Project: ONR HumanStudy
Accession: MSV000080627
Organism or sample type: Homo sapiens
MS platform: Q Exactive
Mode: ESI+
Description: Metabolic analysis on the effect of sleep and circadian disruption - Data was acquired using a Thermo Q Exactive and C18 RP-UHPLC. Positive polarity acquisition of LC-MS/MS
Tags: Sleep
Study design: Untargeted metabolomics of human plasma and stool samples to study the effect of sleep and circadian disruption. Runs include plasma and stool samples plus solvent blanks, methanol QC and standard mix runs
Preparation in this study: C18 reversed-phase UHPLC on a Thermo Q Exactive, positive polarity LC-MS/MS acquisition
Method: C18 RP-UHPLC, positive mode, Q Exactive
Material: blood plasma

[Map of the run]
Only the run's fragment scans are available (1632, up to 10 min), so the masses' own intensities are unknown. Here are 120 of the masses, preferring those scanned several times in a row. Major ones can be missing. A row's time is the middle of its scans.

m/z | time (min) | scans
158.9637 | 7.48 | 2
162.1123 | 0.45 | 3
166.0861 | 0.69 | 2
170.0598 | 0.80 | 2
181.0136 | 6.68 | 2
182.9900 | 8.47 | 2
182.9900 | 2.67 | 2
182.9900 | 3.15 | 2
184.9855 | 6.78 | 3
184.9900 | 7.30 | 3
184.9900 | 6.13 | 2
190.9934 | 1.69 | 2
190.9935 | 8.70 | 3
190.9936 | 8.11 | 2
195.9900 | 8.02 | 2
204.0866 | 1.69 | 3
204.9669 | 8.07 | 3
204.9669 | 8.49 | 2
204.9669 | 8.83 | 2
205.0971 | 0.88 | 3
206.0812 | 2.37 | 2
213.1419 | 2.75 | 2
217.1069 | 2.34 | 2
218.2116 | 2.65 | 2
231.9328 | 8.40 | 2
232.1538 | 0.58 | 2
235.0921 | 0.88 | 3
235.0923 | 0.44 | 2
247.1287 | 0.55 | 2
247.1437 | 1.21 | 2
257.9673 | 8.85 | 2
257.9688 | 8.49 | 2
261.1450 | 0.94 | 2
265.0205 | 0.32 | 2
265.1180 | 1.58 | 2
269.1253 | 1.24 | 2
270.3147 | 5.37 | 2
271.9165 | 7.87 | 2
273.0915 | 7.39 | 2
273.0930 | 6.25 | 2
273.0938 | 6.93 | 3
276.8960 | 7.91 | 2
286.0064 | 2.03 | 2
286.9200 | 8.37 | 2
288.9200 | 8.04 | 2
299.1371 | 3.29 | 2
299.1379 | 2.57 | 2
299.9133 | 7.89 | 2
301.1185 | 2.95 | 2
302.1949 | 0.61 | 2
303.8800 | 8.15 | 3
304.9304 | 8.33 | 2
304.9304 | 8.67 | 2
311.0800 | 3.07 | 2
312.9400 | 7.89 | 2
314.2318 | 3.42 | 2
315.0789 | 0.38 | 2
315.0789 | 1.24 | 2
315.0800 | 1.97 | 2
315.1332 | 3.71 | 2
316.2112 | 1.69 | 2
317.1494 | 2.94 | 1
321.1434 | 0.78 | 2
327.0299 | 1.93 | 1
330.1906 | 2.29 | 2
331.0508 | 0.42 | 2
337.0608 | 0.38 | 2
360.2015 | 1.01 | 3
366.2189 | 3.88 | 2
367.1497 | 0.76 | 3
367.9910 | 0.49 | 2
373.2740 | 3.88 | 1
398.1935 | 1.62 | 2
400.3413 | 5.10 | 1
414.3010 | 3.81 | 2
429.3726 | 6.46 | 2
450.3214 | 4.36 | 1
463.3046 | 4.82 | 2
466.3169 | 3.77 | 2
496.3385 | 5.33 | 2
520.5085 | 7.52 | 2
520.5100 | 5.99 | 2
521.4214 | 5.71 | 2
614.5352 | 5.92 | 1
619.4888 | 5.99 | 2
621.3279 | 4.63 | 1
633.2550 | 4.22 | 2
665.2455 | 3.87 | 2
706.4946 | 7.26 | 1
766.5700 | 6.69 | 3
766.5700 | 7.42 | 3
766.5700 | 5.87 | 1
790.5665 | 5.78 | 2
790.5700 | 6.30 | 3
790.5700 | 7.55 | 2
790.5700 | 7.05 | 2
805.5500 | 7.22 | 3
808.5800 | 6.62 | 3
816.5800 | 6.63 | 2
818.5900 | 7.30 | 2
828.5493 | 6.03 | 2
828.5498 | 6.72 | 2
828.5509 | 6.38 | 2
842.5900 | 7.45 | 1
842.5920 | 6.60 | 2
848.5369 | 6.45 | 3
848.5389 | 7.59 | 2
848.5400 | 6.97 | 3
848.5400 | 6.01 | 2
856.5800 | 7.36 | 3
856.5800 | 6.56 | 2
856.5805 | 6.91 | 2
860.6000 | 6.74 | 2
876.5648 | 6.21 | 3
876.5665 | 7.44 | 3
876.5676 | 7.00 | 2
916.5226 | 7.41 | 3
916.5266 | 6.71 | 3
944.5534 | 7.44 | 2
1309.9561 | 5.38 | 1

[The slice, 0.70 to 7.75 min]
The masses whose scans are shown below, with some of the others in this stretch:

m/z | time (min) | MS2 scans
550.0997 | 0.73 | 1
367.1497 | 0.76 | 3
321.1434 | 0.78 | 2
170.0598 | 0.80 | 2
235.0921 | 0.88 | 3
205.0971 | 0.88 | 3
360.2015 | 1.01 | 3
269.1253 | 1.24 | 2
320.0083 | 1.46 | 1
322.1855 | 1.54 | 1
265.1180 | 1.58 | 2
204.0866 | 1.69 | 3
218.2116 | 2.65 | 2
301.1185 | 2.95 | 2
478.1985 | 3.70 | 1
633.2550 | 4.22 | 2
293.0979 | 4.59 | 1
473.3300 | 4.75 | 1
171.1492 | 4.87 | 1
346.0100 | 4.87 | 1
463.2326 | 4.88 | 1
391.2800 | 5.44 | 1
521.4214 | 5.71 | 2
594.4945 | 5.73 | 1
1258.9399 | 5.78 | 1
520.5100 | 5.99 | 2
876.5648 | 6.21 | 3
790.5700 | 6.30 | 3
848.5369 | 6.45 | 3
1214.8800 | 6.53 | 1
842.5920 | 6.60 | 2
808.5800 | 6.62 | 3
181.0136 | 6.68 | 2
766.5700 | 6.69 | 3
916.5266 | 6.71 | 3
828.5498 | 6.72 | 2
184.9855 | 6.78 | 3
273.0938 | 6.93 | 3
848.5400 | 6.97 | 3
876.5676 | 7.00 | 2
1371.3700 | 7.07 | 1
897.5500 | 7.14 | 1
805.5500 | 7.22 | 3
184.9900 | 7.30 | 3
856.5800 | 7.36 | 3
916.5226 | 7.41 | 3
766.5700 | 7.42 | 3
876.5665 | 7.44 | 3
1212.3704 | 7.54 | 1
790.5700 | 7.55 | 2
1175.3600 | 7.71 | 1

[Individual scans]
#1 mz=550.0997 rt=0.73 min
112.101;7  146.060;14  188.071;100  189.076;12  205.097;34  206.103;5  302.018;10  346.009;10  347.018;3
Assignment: Candidate ion formulas, none certain: C16H28N3O14S2+ 0.08.

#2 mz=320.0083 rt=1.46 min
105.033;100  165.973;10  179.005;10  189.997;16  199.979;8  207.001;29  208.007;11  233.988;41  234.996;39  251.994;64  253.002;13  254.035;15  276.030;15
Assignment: Candidate ion formulas, none certain: C10H12NO7P2+ 0.09.

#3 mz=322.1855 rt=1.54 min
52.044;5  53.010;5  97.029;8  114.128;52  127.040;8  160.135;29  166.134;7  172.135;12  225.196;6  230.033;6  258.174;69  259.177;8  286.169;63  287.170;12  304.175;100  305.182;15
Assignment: C14H28NO7+; most likely C14H27NO7 as [M+H]+. No structure assigned.

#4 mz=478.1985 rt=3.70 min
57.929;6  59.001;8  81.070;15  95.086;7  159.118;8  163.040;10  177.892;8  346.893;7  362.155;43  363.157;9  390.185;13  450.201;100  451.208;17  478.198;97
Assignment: Tentative composition C24H30NO9+. The selected precursor is its M+2 isotope peak.

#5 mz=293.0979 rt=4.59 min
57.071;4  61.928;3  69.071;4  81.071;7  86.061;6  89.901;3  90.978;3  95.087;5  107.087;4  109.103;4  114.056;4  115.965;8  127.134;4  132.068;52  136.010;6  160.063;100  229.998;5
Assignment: Likely EDTA, O=C(O)CN(CCN(CC(=O)O)CC(=O)O)CC(=O)O (C10H16N2O8, [M+H]+). (p = 0.87). Class: Carboxylic acids and derivatives. A better scan would help confirm this.
Peaks:
160.063 C9H8N2O+•
132.068 C8H8N2+•
86.061 C4H8NO+
81.071 C6H9+
Ranked candidates for C10H16N2O8 [M+H]+:
EDTA, O=C(O)CN(CCN(CC(=O)O)CC(=O)O)CC(=O)O: 0.87
none of these: 0.13

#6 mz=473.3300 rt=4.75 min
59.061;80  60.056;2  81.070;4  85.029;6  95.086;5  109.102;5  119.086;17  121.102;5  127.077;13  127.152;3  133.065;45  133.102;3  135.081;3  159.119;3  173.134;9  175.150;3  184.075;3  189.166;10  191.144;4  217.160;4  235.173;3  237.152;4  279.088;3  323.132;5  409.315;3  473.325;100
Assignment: Small ions: 121.102 C9H13+, 119.086 C9H11+, 109.102 C8H13+, 95.086 C7H11+, 85.029 C4H5O2+, 81.070 C6H9+, 59.061 C2H7N2+.

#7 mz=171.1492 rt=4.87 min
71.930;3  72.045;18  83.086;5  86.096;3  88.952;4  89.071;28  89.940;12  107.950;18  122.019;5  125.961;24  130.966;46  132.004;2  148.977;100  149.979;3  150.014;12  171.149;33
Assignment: Tentative composition C9H19N2O+. Much of the strong signal is not assigned to this ion.

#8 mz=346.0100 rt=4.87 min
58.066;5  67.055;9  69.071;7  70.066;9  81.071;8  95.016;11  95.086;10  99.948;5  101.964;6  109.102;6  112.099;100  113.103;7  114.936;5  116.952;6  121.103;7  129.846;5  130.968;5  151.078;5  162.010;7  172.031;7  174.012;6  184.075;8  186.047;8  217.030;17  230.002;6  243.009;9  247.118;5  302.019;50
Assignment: Reads as metal adduct ion. (p = 0.58)

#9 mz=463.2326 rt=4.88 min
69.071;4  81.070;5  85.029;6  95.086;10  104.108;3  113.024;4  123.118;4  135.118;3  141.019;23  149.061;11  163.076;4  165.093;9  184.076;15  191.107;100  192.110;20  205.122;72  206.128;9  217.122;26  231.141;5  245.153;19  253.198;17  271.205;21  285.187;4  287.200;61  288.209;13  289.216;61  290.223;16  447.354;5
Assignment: Ion formula C25H35O8+; adduct and structure open. A better scan would help confirm this. (p = 0.95).
Peaks:
290.223 C19H30O2+•
289.216 C19H29O2+
288.209 C19H28O2+•
287.200 C19H27O2+
271.205 C19H27O+
245.153 C16H21O2+
217.122 C14H17O2+
205.122 C13H17O2+
191.107 C12H15O2+
141.019 C6H5O4+
95.086 C7H11+
85.029 C4H5O2+
81.070 C6H9+

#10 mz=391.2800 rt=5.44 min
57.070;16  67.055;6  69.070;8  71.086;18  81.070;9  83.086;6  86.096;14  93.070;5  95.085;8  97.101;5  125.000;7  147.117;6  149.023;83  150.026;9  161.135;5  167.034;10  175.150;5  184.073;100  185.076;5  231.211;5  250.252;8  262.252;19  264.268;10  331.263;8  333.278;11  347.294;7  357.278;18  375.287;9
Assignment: Small ions: 147.117 C11H15+, 97.101 C7H13+, 95.085 C7H11+, 86.096 C5H12N+, 83.086 C6H11+, 81.070 C6H9+, 71.086 C5H11+, 69.070 C5H9+, 67.055 C5H7+, 57.070 C4H9+.

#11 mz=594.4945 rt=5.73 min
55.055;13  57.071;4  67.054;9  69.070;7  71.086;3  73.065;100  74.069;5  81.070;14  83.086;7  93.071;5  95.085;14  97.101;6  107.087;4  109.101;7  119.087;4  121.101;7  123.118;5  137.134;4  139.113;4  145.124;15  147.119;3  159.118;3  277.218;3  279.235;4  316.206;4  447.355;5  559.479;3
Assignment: Candidate ion formulas, none certain: C32H68NO8+ 0.53. Top candidate: [M+NH4]+ of C32H64O8. If C32H68NO8+: peaks explained: 121.101 C9H13+, 109.101 C8H13+, 97.101 C7H13+, 95.085 C7H11+, 93.071 C7H9+, 83.086 C6H11+, 81.070 C6H9+, 73.065 C4H9O+, 69.070 C5H9+, 67.054 C5H7+, 57.071 C4H9+, 55.055 C4H7+.

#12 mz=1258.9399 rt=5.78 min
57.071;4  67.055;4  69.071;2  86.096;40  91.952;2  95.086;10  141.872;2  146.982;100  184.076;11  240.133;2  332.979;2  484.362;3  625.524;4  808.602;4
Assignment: Small ions: 95.086 C7H11+, 86.096 C5H12N+.

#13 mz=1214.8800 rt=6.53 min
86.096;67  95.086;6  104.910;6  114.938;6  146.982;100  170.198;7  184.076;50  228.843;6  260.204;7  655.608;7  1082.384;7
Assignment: Small ions: 95.086 C7H11+, 86.096 C5H12N+.

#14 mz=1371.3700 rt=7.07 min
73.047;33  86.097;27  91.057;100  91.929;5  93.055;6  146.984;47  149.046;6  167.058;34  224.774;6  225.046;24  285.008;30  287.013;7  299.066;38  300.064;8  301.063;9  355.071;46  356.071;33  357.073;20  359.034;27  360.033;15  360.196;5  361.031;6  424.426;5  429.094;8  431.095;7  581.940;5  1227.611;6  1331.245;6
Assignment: Reads as siloxane background ion. A better scan would help confirm this. (p = 0.93)

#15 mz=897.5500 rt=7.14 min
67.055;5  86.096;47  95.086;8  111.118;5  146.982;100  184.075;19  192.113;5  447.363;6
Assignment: Small ions: 95.086 C7H11+, 86.096 C5H12N+, 67.055 C5H7+.

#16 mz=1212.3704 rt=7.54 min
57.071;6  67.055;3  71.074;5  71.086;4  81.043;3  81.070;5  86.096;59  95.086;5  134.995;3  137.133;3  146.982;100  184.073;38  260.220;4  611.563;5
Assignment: Small ions: 86.096 C5H12N+, 57.071 C4H9+.

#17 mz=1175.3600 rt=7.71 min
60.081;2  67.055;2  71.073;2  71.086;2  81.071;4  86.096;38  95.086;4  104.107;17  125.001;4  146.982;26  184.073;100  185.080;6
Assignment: Small ions: 104.107 C5H14NO+, 86.096 C5H12N+.

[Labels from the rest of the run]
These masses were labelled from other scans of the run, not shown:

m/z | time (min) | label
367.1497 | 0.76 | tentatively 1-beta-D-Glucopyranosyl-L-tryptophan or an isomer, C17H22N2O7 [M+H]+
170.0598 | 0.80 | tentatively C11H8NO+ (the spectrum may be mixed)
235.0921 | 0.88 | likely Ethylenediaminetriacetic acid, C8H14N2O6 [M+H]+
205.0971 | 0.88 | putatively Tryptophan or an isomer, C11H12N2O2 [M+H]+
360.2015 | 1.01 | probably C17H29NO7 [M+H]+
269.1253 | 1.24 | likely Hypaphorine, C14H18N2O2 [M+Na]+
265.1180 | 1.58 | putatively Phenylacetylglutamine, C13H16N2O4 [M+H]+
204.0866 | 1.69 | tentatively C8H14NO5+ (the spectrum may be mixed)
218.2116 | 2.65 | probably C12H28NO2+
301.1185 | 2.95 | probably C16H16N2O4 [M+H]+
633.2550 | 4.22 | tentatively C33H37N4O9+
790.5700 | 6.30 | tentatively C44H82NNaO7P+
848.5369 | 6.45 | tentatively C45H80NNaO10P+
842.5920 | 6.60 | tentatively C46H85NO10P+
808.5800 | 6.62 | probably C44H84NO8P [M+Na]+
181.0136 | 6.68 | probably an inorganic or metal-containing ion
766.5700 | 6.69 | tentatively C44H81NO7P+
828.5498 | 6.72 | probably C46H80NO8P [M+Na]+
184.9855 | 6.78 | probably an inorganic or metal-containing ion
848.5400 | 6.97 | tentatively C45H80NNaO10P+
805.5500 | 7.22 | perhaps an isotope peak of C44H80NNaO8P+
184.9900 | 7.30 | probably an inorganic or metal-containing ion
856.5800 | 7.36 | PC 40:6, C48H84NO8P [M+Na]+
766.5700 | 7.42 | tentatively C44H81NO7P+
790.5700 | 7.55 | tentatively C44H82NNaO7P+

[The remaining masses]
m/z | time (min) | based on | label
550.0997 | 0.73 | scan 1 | unassigned
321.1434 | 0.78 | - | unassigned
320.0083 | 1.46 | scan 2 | unassigned
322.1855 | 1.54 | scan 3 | probably C14H27NO7 [M+H]+
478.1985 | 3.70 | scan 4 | perhaps an isotope peak of C24H30NO9+
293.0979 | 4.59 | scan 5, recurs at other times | likely EDTA, C10H16N2O8 [M+H]+, usually a lab contaminant (perhaps background, or a peak's tail)
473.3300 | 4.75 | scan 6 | unassigned
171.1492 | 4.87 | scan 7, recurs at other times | tentatively C9H19N2O+ (the spectrum may be mixed) (perhaps background, or a peak's tail)
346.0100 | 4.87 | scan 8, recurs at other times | probably a metal adduct ion (perhaps background, or a peak's tail)
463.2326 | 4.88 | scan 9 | probably C25H35O8+
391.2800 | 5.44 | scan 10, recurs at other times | unassigned (perhaps background, or a peak's tail)
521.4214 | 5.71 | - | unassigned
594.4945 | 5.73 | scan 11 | unassigned
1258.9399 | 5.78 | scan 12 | unassigned
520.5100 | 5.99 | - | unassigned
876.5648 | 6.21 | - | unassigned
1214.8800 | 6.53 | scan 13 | unassigned
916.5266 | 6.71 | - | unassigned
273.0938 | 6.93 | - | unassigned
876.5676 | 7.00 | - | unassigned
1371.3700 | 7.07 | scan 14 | probably a siloxane background ion
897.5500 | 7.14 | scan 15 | unassigned
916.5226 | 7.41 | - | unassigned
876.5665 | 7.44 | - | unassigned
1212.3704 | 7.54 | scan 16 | unassigned
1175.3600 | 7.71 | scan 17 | unassigned